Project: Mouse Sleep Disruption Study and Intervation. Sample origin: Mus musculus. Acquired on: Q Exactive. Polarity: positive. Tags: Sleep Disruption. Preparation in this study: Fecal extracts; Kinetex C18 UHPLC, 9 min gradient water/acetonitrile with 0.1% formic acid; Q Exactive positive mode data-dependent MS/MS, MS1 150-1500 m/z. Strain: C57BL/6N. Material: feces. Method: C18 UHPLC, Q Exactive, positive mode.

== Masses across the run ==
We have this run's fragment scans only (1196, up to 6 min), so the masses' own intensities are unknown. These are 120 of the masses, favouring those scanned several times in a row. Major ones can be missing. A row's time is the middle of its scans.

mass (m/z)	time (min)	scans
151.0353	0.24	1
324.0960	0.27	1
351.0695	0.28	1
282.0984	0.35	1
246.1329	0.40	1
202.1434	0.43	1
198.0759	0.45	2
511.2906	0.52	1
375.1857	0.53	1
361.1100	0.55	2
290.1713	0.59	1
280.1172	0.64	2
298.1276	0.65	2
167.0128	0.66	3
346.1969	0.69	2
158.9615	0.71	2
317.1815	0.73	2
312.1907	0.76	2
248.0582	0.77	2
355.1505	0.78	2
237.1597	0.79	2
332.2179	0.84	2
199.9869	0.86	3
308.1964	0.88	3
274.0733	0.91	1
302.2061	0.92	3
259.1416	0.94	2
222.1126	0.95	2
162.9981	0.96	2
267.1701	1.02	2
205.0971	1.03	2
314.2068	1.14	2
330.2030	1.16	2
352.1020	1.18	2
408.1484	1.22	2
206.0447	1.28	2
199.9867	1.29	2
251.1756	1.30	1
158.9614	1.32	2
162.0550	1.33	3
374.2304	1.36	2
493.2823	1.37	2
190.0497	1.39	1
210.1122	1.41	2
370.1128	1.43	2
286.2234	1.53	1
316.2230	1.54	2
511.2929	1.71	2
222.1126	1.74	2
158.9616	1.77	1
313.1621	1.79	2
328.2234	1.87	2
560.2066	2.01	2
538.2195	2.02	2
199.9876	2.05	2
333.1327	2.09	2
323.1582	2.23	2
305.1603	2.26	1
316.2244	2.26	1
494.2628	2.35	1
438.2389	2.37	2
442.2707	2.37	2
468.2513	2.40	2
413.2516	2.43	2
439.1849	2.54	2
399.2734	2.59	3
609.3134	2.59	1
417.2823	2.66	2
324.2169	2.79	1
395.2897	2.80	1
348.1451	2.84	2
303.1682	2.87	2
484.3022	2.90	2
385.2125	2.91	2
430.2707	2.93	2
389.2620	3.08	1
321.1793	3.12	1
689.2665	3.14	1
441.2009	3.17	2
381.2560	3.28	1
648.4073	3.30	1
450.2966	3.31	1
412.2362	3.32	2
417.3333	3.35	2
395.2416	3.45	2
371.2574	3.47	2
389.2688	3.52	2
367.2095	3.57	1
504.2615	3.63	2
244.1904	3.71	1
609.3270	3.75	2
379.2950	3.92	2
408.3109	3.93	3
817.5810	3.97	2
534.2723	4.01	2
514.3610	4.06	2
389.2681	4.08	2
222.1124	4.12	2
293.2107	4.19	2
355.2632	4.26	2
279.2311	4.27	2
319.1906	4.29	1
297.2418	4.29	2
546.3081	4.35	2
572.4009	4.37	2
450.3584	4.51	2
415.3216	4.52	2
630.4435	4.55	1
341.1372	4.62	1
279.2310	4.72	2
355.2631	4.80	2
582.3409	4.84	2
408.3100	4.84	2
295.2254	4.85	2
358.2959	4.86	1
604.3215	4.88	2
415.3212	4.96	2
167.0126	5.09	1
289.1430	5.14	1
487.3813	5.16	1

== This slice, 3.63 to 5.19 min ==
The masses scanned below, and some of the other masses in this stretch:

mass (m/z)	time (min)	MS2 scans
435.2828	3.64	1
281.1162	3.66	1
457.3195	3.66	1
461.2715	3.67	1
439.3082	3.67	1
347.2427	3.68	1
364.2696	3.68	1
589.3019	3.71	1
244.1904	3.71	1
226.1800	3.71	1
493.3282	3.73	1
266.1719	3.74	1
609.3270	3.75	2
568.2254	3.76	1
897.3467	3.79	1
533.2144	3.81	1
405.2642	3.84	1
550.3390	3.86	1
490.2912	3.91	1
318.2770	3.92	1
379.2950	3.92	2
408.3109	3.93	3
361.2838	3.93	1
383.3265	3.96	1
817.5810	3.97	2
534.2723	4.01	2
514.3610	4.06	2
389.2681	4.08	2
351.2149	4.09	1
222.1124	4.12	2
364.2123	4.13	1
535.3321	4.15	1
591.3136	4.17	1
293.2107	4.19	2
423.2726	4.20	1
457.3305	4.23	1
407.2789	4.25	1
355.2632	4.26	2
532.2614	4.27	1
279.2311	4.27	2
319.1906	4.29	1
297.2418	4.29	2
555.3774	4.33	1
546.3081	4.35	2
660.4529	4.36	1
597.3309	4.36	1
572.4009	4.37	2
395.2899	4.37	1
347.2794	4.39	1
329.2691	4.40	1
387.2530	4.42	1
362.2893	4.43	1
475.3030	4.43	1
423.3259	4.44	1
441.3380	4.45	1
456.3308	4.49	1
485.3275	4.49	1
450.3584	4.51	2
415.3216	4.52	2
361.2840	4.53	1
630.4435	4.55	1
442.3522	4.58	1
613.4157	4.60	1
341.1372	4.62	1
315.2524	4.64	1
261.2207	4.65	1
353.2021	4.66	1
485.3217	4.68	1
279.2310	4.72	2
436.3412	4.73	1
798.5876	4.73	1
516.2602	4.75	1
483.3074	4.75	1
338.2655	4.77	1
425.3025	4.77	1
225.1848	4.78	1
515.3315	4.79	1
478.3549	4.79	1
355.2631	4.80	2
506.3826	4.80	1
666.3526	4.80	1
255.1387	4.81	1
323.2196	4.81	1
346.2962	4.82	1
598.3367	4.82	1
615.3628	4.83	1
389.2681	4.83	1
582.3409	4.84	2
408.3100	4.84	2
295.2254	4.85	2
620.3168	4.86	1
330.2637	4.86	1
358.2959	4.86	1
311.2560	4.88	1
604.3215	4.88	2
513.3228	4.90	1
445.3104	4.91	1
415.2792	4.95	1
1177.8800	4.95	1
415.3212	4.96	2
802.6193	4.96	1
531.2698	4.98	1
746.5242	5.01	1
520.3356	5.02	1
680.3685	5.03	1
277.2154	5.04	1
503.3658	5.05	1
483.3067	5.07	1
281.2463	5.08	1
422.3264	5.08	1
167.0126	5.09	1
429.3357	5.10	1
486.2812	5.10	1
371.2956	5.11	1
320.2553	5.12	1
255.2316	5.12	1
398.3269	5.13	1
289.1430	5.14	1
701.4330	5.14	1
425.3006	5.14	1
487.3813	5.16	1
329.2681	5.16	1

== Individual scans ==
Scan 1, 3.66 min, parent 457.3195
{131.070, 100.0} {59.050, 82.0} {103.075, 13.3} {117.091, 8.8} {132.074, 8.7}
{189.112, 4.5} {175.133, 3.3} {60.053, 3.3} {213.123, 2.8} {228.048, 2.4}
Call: Ion C21H46NO9+, likely [M+NH4]+ of C21H42O9; structure open. What was isolated is the M+1 isotope of that ion.

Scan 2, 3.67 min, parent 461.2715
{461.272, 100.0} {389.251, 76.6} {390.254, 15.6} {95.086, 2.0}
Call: [M+Na]+ of C21H42O9; a weak lead is CCCCCCOCCOCCOCCOCCOCCOCCOCCC(=O)O or something close to it. Likely class: Carboxylic acids and derivatives.
Ranked candidates for C21H42O9 [M+Na]+: CCCCCCOCCOCCOCCOCCOCCOCCOCCC(=O)O, p=0.38; CC(O)COC(C)COC(C)COC(C)COC(C)COC(C)COCCC(=O)O, p=0.17; CC(O)COC(C)COC(C)COC(C)COC(C)COC(C)COC(C)C(=O)O (in silico), p=0.03; other, p=0.42

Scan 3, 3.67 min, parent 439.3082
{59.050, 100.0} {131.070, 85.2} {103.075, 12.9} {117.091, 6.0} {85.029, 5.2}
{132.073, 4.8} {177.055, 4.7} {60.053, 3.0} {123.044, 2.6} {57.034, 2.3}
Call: Fragments with one fitting formula: 85.029 C4H5O2+, 59.050 C3H7O+. Formula candidates: C22H47O6S+ 0.13. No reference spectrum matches.

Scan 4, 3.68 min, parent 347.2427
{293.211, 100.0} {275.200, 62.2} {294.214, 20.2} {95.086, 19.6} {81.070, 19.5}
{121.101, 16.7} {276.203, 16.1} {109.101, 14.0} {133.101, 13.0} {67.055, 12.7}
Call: Ion C18H35O6+, likely [M+H]+ of C18H34O6; structure open. Likely class: Fatty Acyls.
Peak formulas, by exact mass: 293.211: C18H29O3+; 275.200: C18H27O2+; 133.101: C10H13+; 121.101: C9H13+; 109.101: C8H13+; 95.086: C7H11+; 81.070: C6H9+; 67.055: C5H7+

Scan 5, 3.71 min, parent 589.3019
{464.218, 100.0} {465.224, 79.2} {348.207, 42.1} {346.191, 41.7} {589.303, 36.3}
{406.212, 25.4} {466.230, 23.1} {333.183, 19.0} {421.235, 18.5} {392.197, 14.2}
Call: Ion C33H41N4O6+, likely [M+H]+ of C33H40N4O6; structure open. Likely class: Tetrapyrroles and derivatives.
Ranked candidates for C33H40N4O6 [M+H]+: CC=C1C(=CC2=NC(=Cc3[nH]c(CC4NC(=O)C(CC)=C4C)c(C)c3CCC(=O)O)C(CCC(=O)O)=C2C)NC(=O)C1C (in silico), p=0.10; other, p=0.90
Peak formulas, by exact mass: 589.303: precursor; 465.224: C26H31N3O5+•; 464.218: C26H30N3O5+; 406.212: C24H28N3O3+; 392.197: C23H26N3O3+; 348.207: C22H26N3O+; 346.191: C22H24N3O+

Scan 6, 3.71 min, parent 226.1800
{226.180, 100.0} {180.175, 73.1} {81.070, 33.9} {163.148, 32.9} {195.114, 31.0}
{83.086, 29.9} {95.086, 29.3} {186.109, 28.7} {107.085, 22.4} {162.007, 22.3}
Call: Ion formula C13H24NO2+; adduct and structure open.
Peak formulas, by exact mass: 226.180: precursor; 180.175: C12H22N+; 163.148: C12H19+; 107.085: C8H11+; 95.086: C7H11+; 83.086: C6H11+; 81.070: C6H9+

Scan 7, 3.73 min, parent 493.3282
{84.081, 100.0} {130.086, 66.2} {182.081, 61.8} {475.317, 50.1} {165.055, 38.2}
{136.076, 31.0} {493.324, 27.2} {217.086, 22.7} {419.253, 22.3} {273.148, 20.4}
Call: Ion C27H45N2O6+, likely [M+H]+ of C27H44N2O6; structure open.
Peak formulas, by exact mass: 493.324: precursor; 475.317: C27H43N2O5+; 419.253: C23H35N2O5+; 273.148: C17H21O3+; 217.086: C13H13O3+; 182.081: C9H12NO3+; 165.055: C9H9O3+; 136.076: C8H10NO+; 130.086: C6H12NO2+; 84.081: C5H10N+

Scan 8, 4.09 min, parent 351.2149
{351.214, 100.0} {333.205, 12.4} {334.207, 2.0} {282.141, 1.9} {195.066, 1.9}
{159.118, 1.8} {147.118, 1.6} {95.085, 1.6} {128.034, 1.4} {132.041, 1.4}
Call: Best ion formula, uncertain: C20H31O5+.
Ranked candidates for C20H30O5 [M+H]+: CC1COC2C1C13COC4CC(C(C)(C)C)C5(CCOC5O1)C43C2O, p=0.10; other, p=0.90
Peak formulas, by exact mass: 351.214: precursor; 333.205: C20H29O4+; 195.066: C10H11O4+; 159.118: C12H15+; 147.118: C11H15+; 95.085: C7H11+

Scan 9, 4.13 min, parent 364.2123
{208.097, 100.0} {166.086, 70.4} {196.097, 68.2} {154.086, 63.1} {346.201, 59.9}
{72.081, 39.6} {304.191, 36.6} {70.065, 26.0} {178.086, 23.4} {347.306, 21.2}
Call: Ion C20H30NO5+, likely [M+H]+ of C20H29NO5; structure open.
Peak formulas, by exact mass: 346.201: C20H28NO4+; 304.191: C18H26NO3+; 208.097: C11H14NO3+; 196.097: C10H14NO3+; 178.086: C10H12NO2+; 166.086: C9H12NO2+; 154.086: C8H12NO2+; 72.081: C4H10N+; 70.065: C4H8N+

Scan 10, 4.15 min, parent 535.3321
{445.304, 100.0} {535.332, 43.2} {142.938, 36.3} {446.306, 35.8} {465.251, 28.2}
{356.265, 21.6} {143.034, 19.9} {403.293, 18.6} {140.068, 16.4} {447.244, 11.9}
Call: No formula scored well. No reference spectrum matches.

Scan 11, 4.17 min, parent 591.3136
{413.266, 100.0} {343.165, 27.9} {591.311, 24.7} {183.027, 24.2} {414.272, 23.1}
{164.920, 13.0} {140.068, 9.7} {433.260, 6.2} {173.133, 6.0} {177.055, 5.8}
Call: Ion C30H48NaO10+, likely [M+Na]+ of C30H48O10; structure open. Likely class: Steroids and steroid derivatives.
Peak formulas, by exact mass: 591.311: precursor; 433.260: C25H37O6+; 183.027: C6H8NaO5+; 177.055: C10H9O3+; 173.133: C13H17+

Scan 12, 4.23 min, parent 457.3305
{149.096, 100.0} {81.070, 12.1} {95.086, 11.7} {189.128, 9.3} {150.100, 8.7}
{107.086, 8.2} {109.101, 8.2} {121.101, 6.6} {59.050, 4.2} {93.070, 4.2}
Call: Best ion formula, uncertain: C29H45O4+.
Peak formulas, by exact mass: 189.128: C13H17O+; 149.096: C10H13O+; 121.101: C9H13+; 109.101: C8H13+; 107.086: C8H11+; 95.086: C7H11+; 93.070: C7H9+; 81.070: C6H9+; 59.050: C3H7O+

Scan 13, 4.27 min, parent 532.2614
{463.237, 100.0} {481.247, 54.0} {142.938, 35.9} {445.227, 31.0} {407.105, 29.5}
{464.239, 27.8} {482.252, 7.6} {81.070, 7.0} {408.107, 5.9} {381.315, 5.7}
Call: Fragments with one fitting formula: 81.070 C6H9+. No formula scored well. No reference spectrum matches.

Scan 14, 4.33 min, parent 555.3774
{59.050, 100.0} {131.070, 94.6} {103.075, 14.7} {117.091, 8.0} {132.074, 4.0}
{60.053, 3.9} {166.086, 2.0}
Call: Ion formula C27H55O11+; adduct and structure open.
Peak formulas, by exact mass: 131.070: C6H11O3+; 117.091: C6H13O2+; 103.075: C5H11O2+; 59.050: C3H7O+

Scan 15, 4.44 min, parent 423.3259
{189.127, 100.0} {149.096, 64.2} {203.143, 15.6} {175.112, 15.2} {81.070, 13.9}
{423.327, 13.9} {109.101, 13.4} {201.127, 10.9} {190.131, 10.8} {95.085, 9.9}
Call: Best ion formula, uncertain: C29H43O2+.
Peak formulas, by exact mass: 423.327: precursor; 203.143: C14H19O+; 201.127: C14H17O+; 189.127: C13H17O+; 175.112: C12H15O+; 149.096: C10H13O+; 109.101: C8H13+; 95.085: C7H11+; 81.070: C6H9+

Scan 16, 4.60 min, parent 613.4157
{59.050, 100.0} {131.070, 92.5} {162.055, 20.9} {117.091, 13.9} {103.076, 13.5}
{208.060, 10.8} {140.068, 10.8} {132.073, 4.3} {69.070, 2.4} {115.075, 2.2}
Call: Ion formula C30H61O12+; adduct and structure open. Another ion of the same compound would help confirm this.
Peak formulas, by exact mass: 131.070: C6H11O3+; 117.091: C6H13O2+; 103.076: C5H11O2+; 59.050: C3H7O+

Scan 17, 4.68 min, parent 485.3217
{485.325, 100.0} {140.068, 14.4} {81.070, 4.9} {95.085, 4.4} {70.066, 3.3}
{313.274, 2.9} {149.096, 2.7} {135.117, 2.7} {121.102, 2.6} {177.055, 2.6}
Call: Fragments with one fitting formula: 135.117 C10H15+, 121.102 C9H13+, 95.085 C7H11+, 81.070 C6H9+, 70.066 C4H8N+. No formula scored well. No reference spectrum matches.

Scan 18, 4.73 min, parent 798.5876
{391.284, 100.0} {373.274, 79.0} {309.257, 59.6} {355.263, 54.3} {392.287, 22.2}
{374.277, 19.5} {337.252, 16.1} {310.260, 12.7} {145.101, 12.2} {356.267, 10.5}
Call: [2M+NH4]+ of C24H38O4; probably 12-Ketolithocholic acid, CC(CCC(=O)O)C1CCC2C3CCC4CC(O)CCC4(C)C3CC(=O)C12C or a near isomer. Likely class: Steroids and steroid derivatives. Another ion of the same compound would help confirm this.
Peak formulas, by exact mass: 391.284: C24H39O4+; 373.274: C24H37O3+; 355.263: C24H35O2+; 337.252: C24H33O+; 309.257: C23H33+; 145.101: C11H13+

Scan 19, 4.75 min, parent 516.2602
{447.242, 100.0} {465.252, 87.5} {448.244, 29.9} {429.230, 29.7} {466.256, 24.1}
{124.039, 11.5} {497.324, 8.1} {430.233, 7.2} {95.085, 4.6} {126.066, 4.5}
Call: Formula candidates: C28H38NO8+ 0.46. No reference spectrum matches.

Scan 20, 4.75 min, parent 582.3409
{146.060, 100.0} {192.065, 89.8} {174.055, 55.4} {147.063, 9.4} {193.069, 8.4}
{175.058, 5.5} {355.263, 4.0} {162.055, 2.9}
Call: Best ion formula, uncertain: C34H48NO7+.
Peak formulas, by exact mass: 355.263: C24H35O2+; 192.065: C10H10NO3+; 174.055: C10H8NO2+; 146.060: C9H8NO+

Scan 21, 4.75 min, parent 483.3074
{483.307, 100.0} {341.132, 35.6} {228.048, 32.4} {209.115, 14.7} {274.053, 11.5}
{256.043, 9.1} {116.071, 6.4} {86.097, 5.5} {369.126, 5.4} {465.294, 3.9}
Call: Fragments with one fitting formula: 116.071 C5H10NO2+, 86.097 C5H12N+. No formula scored well. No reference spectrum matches.

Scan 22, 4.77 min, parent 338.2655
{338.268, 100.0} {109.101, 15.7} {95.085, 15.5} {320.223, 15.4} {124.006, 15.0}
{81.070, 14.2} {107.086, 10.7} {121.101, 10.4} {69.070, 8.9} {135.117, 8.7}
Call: Best ion formula, uncertain: C20H36NO3+.
Peak formulas, by exact mass: 338.268: precursor; 135.117: C10H15+; 121.101: C9H13+; 109.101: C8H13+; 107.086: C8H11+; 95.085: C7H11+; 81.070: C6H9+; 69.070: C5H9+

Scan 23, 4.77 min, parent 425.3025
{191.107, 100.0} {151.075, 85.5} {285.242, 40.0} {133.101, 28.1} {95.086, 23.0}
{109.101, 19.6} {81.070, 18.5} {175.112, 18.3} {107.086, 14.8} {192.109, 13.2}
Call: Ion formula C28H41O3+; adduct and structure open.
Peak formulas, by exact mass: 285.242: C17H33O3+; 191.107: C12H15O2+; 175.112: C12H15O+; 151.075: C9H11O2+; 133.101: C10H13+; 109.101: C8H13+; 107.086: C8H11+; 95.086: C7H11+; 81.070: C6H9+

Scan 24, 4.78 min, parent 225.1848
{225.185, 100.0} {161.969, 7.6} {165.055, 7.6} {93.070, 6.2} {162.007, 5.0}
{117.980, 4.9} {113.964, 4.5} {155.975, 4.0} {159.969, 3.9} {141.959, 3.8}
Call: Ion C14H25O2+, likely [M+H]+ of C14H24O2; structure open.

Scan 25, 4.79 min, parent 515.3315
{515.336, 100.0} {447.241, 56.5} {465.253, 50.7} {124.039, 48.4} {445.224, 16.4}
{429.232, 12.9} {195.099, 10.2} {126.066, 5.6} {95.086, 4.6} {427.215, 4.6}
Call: Fragments with one fitting formula: 95.086 C7H11+. No formula scored well. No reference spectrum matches.

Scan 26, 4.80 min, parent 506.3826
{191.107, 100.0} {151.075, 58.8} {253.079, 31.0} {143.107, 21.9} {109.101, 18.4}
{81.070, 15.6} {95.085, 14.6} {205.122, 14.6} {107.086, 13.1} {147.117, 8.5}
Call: Ion C30H52NO5+, likely [M+NH4]+ of C30H48O5; structure open.
Peak formulas, by exact mass: 205.122: C13H17O2+; 191.107: C12H15O2+; 151.075: C9H11O2+; 147.117: C11H15+; 143.107: C8H15O2+; 109.101: C8H13+; 107.086: C8H11+; 95.085: C7H11+; 81.070: C6H9+

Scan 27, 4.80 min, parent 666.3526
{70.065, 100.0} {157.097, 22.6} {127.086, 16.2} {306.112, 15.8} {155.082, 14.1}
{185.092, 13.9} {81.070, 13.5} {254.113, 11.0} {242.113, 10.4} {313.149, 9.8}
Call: Best ion formula, uncertain: C32H52N5O8S+.
Peak formulas, by exact mass: 254.113: C11H16N3O4+; 242.113: C10H16N3O4+; 185.092: C8H13N2O3+; 157.097: C7H13N2O2+; 155.082: C7H11N2O2+; 127.086: C6H11N2O+; 81.070: C6H9+; 70.065: C4H8N+

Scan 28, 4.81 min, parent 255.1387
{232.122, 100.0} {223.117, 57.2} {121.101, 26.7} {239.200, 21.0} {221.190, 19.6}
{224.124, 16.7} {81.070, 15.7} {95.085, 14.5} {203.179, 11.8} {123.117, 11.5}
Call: Fragments with one fitting formula: 123.117 C9H15+, 121.101 C9H13+, 95.085 C7H11+, 81.070 C6H9+. No formula scored well. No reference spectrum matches.

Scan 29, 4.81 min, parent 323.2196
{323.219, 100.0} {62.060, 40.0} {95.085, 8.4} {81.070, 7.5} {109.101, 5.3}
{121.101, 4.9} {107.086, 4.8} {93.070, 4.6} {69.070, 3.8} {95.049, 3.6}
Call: Fragments with one fitting formula: 121.101 C9H13+, 109.101 C8H13+, 107.086 C8H11+, 95.085 C7H11+, 93.070 C7H9+, 81.070 C6H9+, 69.070 C5H9+, 62.060 C2H8NO+. No formula scored well. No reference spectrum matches.

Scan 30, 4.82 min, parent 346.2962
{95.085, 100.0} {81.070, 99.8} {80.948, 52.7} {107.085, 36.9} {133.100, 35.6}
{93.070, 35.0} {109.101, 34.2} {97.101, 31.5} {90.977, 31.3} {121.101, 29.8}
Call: Best ion formula, uncertain: C19H40NO4+.
Peak formulas, by exact mass: 133.100: C10H13+; 121.101: C9H13+; 109.101: C8H13+; 107.085: C8H11+; 97.101: C7H13+; 95.085: C7H11+; 93.070: C7H9+; 81.070: C6H9+

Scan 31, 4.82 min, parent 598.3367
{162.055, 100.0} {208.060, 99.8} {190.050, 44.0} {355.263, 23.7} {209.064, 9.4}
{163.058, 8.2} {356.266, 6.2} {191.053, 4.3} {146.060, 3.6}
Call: No formula scored well. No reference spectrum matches. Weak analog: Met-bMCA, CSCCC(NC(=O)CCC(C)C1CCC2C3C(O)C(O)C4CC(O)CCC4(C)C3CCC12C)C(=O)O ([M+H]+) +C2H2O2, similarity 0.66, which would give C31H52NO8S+.

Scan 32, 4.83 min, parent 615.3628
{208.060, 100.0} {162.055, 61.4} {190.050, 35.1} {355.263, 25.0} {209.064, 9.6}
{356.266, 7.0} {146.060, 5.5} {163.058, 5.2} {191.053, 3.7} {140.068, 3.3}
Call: Best ion formula, uncertain: C34H51N2O8+. Likely class: Steroids and steroid derivatives.
Peak formulas, by exact mass: 355.263: C24H35O2+; 208.060: C10H10NO4+; 190.050: C10H8NO3+; 162.055: C9H8NO2+; 146.060: C9H8NO+

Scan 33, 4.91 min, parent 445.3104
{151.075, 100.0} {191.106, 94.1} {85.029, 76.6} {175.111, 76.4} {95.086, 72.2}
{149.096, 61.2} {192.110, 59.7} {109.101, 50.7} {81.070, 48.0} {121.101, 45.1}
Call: Fragments with one fitting formula: 121.101 C9H13+, 109.101 C8H13+, 95.086 C7H11+, 85.029 C4H5O2+, 81.070 C6H9+. Formula candidates: C31H41O2+ 0.48. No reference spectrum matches.

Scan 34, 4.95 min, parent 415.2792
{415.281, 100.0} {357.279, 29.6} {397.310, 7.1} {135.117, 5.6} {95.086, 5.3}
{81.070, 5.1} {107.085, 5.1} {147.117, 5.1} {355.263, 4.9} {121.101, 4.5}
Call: Ion formula C24H40NaO4+; adduct and structure open. Likely class: Steroids and steroid derivatives.
Peak formulas, by exact mass: 415.281: precursor; 147.117: C11H15+; 135.117: C10H15+; 121.101: C9H13+; 107.085: C8H11+; 95.086: C7H11+; 81.070: C6H9+

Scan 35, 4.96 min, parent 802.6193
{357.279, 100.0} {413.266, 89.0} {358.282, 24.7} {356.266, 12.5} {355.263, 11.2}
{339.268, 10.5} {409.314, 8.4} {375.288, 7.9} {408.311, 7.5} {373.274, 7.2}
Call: Ion formula C48H84NO8+; adduct and structure open. Another ion of the same compound would help confirm this.
Peak formulas, by exact mass: 413.266: C26H37O4+; 409.314: C21H45O7+; 408.311: C24H42NO4+; 375.288: C24H39O3+; 373.274: C24H37O3+; 357.279: C24H37O2+; 355.263: C24H35O2+; 339.268: C24H35O+

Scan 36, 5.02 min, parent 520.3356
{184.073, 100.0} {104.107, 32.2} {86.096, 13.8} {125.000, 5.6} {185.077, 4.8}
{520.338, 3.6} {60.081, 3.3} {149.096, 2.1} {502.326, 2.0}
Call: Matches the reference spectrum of LPC 18:2: C26H50NO7P, ion [M+H]+.
Peak formulas, by exact mass: 520.338: precursor; 502.326: C26H49NO6P+; 184.073: C5H15NO4P+; 125.000: C2H6O4P+; 104.107: C5H14NO+; 86.096: C5H12N+

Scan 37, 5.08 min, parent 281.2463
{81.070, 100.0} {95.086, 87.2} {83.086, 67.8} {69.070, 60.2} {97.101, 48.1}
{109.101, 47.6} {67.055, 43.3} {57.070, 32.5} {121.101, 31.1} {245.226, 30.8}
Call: Ion formula C18H33O2+; adduct and structure open. Likely class: Fatty Acyls.
Peak formulas, by exact mass: 245.226: C18H29+; 121.101: C9H13+; 109.101: C8H13+; 97.101: C7H13+; 95.086: C7H11+; 83.086: C6H11+; 81.070: C6H9+; 69.070: C5H9+; 67.055: C5H7+; 57.070: C4H9+

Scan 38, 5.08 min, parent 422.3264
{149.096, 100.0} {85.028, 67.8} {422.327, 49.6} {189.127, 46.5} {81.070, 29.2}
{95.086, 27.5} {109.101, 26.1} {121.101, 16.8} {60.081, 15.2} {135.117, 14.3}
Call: Ion formula C25H44NO4+; adduct and structure open. Likely class: Fatty Acyls.
Peak formulas, by exact mass: 422.327: precursor; 189.127: C13H17O+; 149.096: C10H13O+; 135.117: C10H15+; 121.101: C9H13+; 109.101: C8H13+; 95.086: C7H11+; 85.028: C4H5O2+; 81.070: C6H9+; 60.081: C3H10N+

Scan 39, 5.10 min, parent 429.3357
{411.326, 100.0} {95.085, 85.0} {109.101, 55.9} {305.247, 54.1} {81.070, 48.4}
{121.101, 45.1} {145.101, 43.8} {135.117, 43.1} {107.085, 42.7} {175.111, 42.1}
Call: Ion formula C28H45O3+; adduct and structure open.
Peak formulas, by exact mass: 411.326: C28H43O2+; 305.247: C20H33O2+; 175.111: C12H15O+; 145.101: C11H13+; 135.117: C10H15+; 121.101: C9H13+; 109.101: C8H13+; 107.085: C8H11+; 95.085: C7H11+; 81.070: C6H9+

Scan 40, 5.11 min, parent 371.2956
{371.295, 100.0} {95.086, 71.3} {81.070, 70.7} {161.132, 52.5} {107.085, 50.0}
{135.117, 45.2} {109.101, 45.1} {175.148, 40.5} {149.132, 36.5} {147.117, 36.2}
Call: Ion formula C25H39O2+; adduct and structure open. Likely class: Steroids and steroid derivatives.
Peak formulas, by exact mass: 371.295: precursor; 175.148: C13H19+; 161.132: C12H17+; 149.132: C11H17+; 147.117: C11H15+; 135.117: C10H15+; 109.101: C8H13+; 107.085: C8H11+; 95.086: C7H11+; 81.070: C6H9+

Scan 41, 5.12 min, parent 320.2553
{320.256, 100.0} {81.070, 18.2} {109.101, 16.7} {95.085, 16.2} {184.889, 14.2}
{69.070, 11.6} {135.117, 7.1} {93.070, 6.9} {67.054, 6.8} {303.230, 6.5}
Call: Ion formula C20H34NO2+; adduct and structure open.
Peak formulas, by exact mass: 320.256: precursor; 303.230: C20H31O2+; 135.117: C10H15+; 109.101: C8H13+; 95.085: C7H11+; 93.070: C7H9+; 81.070: C6H9+; 69.070: C5H9+; 67.054: C5H7+

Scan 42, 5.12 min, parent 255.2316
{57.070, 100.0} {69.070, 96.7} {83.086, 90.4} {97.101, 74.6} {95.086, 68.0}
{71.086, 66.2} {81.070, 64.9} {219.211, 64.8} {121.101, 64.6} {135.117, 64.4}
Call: Ion formula C16H31O2+; adduct and structure open. Likely class: Fatty Acyls.
Peak formulas, by exact mass: 219.211: C16H27+; 135.117: C10H15+; 121.101: C9H13+; 97.101: C7H13+; 95.086: C7H11+; 83.086: C6H11+; 81.070: C6H9+; 71.086: C5H11+; 69.070: C5H9+; 57.070: C4H9+

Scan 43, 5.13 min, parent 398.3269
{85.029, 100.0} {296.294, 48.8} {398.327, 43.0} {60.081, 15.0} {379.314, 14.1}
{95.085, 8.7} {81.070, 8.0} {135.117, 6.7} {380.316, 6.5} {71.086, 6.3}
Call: Level 3: CAR 16:1 | C23H43NO4 | [M+H]+.
Peak formulas, by exact mass: 398.327: precursor; 296.294: C19H38NO+; 135.117: C10H15+; 95.085: C7H11+; 85.029: C4H5O2+; 81.070: C6H9+; 71.086: C5H11+; 60.081: C3H10N+

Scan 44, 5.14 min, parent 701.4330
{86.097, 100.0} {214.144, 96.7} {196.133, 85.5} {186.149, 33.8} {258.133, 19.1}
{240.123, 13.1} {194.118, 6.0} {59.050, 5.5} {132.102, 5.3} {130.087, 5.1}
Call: Ion C34H61N4O11+, likely [M+NH4]+ of C34H57N3O11; structure open.
Ranked candidates for C34H57N3O11 [M+NH4]+: CCC(C(=O)O)C1C(=O)OC(C(C)C)C(=O)N(C)C(C(C)C)C(=O)OC(C(C)C)C(=O)N(C)C(C(C)C)C(=O)OC(C(C)C)C(=O)N1C (in silico), p=0.06; CC(C)C1OC(=O)C(C(C)C)N(C)C(=O)C(C(C)C)OC(=O)C(C(C)CC(=O)O)N(C)C(=O)C(C(C)C)OC(=O)C(C(C)C)N(C)C1=O (in silico), p=0.04; CCC(C(=O)O)C1OC(=O)C(C(C)C)N(C)C(=O)C(C(C)C)OC(=O)C(C(C)C)N(C)C(=O)C(C(C)C)OC(=O)C(C(C)C)N(C)C1=O (in silico), p=0.03; other, p=0.87
Peak formulas, by exact mass: 258.133: C12H20NO5+; 240.123: C12H18NO4+; 214.144: C11H20NO3+; 196.133: C11H18NO2+; 194.118: C11H16NO2+; 186.149: C10H20NO2+; 132.102: C6H14NO2+; 130.087: C6H12NO2+; 86.097: C5H12N+; 59.050: C3H7O+

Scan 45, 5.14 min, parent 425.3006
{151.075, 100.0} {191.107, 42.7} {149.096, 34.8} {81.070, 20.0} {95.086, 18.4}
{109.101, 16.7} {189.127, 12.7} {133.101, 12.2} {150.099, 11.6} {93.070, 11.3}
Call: Ion formula C28H41O3+; adduct and structure open. Likely class: Prenol lipids.
Peak formulas, by exact mass: 191.107: C12H15O2+; 189.127: C13H17O+; 151.075: C9H11O2+; 149.096: C10H13O+; 133.101: C10H13+; 109.101: C8H13+; 95.086: C7H11+; 93.070: C7H9+; 81.070: C6H9+

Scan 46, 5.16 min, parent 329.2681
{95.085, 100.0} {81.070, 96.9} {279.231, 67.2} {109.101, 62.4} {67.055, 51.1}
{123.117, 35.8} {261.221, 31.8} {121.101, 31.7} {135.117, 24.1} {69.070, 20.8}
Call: Ion C19H37O4+, likely [M+H]+ of C19H36O4; structure open.
Peak formulas, by exact mass: 279.231: C18H31O2+; 261.221: C18H29O+; 135.117: C10H15+; 123.117: C9H15+; 121.101: C9H13+; 109.101: C8H13+; 95.085: C7H11+; 81.070: C6H9+; 69.070: C5H9+; 67.055: C5H7+

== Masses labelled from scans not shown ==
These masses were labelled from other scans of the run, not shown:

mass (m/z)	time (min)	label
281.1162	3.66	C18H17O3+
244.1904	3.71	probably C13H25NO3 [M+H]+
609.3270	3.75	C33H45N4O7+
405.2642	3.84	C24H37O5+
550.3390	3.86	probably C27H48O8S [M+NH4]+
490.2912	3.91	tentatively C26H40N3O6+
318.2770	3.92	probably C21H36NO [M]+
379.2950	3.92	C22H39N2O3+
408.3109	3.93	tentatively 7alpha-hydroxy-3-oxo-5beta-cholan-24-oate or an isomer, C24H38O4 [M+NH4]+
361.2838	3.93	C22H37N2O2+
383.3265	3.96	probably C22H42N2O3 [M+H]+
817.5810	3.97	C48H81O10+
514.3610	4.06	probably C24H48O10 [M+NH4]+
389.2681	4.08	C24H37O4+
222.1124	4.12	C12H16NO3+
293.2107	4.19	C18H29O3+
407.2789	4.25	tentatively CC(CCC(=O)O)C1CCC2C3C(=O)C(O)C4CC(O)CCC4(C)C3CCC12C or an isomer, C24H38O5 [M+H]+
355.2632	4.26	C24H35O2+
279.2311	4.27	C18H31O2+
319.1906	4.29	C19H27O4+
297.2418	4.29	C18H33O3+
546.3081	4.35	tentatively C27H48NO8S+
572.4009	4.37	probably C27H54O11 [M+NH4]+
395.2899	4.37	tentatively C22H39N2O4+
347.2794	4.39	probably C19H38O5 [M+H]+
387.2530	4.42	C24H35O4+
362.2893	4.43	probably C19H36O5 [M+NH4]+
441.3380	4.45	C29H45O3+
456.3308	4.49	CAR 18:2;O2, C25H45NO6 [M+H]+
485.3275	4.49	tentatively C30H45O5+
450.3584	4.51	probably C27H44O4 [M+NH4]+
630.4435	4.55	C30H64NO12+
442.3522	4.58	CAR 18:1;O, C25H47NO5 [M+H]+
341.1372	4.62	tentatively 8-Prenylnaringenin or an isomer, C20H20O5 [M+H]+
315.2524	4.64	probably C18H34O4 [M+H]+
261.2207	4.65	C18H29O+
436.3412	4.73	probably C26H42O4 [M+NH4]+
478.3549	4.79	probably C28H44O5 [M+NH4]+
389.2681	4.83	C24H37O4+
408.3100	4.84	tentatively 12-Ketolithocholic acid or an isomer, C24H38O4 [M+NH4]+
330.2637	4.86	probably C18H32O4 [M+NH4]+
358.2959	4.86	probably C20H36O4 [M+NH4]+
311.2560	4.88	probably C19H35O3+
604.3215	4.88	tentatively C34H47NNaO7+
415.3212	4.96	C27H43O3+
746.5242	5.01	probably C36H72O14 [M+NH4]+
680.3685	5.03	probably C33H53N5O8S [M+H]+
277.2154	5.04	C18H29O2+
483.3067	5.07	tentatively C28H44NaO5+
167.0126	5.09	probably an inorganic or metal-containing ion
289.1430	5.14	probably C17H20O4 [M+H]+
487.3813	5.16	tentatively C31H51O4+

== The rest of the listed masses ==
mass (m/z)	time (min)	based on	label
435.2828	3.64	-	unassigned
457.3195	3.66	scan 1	perhaps an isotope peak of C21H46NO9+
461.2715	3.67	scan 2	tentatively CCCCCCOCCOCCOCCOCCOCCOCCOCCC(=O)O or an isomer, C21H42O9 [M+Na]+, usually a lab contaminant
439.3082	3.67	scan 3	unassigned
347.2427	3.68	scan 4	probably C18H34O6 [M+H]+
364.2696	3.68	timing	probably [M+NH4]+ of the molecule that gives 347.2427 (C18H34O6)
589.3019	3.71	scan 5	probably C33H40N4O6 [M+H]+
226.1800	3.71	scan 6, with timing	probably [M+H-H2O]+ of the molecule that gives 244.1904 (C13H25NO3)
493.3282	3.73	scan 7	probably C27H44N2O6 [M+H]+
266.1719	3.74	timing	probably [M+Na]+ of the molecule that gives 244.1904 (C13H25NO3)
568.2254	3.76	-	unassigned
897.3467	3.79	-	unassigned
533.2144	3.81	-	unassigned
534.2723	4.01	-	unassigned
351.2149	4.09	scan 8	tentatively C20H31O5+
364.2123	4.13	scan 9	probably C20H29NO5 [M+H]+
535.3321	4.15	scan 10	unassigned
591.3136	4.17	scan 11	probably C30H48O10 [M+Na]+
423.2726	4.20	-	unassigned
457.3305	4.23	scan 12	tentatively C29H45O4+
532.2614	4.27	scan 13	unassigned
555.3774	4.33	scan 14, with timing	probably [M+H]+ of the molecule that gives 572.4009 (C27H54O11)
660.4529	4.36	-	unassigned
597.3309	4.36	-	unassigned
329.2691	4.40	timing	probably [M+H-H2O]+ of the molecule that gives 347.2794 (C19H38O5)
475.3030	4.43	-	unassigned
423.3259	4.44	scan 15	tentatively C29H43O2+
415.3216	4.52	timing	probably [M+H-H2O]+ of the molecule that gives 450.3584 (C27H44O4)
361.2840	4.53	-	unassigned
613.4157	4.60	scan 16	probably C30H61O12+
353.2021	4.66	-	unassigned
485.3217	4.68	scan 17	unassigned
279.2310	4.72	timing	probably [M+H-2H2O]+ of the molecule that gives 315.2524 (C18H34O4)
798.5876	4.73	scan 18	likely 12-Ketolithocholic acid or an isomer, C24H38O4 [2M+NH4]+
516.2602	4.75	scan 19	unassigned
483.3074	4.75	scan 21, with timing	probably [M+Na]+ of the molecule that gives 478.3549 (C28H44O5)
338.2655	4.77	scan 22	tentatively C20H36NO3+
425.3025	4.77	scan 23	C28H41O3+
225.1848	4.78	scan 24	probably C14H24O2 [M+H]+
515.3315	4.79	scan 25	unassigned
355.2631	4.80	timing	probably [M+H-2H2O]+ of the molecule that gives 798.5876 (likely 12-Ketolithocholic acid or an isomer)
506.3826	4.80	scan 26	probably C30H48O5 [M+NH4]+
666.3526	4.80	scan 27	tentatively C32H52N5O8S+
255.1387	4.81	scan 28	unassigned
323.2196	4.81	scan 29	unassigned
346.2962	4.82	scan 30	tentatively C19H40NO4+
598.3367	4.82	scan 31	unassigned
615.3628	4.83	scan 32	tentatively C34H51N2O8+
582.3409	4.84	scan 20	tentatively C34H48NO7+
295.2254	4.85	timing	probably [M+H-H2O]+ of the molecule that gives 330.2637 (C18H32O4)
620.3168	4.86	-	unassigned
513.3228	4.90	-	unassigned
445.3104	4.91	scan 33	unassigned
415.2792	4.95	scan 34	C24H40NaO4+
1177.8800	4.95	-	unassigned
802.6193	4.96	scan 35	probably C48H84NO8+
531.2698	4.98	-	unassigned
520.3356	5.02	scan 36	putatively LPC 18:2, C26H50NO7P [M+H]+
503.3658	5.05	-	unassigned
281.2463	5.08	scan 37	C18H33O2+
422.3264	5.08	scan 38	C25H44NO4+
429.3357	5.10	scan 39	C28H45O3+
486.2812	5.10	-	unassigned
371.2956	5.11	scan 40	C25H39O2+
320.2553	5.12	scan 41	C20H34NO2+
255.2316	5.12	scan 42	C16H31O2+
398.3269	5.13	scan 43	CAR 16:1, C23H43NO4 [M+H]+
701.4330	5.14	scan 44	probably C34H57N3O11 [M+NH4]+
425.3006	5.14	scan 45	C28H41O3+
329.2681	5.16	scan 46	probably C19H36O4 [M+H]+

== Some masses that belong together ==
- At 3.68 min, 2 masses probably come from one molecule, C18H34O6: 347.2427 [M+H]+ and 364.2696 [M+NH4]+.
- At 3.71 min, 3 masses probably come from one molecule, C13H25NO3: 244.1904 [M+H]+, 266.1719 [M+Na]+ and 226.1800 [M+H-H2O]+.
- At 4.37 min, 2 masses probably come from one molecule, C27H54O11: 572.4009 [M+NH4]+ and 555.3774 [M+H]+.
- At 4.39 min, 2 masses probably come from one molecule, C19H38O5: 347.2794 [M+H]+ and 329.2691 [M+H-H2O]+.
- At 4.51 min, 2 masses probably come from one molecule, C27H44O4: 450.3584 [M+NH4]+ and 415.3216 [M+H-H2O]+.
- At 4.64 min, 2 masses probably come from one molecule, C18H34O4: 315.2524 [M+H]+ and 279.2310 [M+H-2H2O]+.
- At 4.73 min, 2 masses probably come from one molecule, likely 12-Ketolithocholic acid or an isomer (C24H38O4): 798.5876 [2M+NH4]+ and 355.2631 [M+H-2H2O]+.
- At 4.79 min, 2 masses probably come from one molecule, C28H44O5: 478.3549 [M+NH4]+ and 483.3074 [M+Na]+.
- At 4.86 min, 2 masses probably come from one molecule, C18H32O4: 330.2637 [M+NH4]+ and 295.2254 [M+H-H2O]+.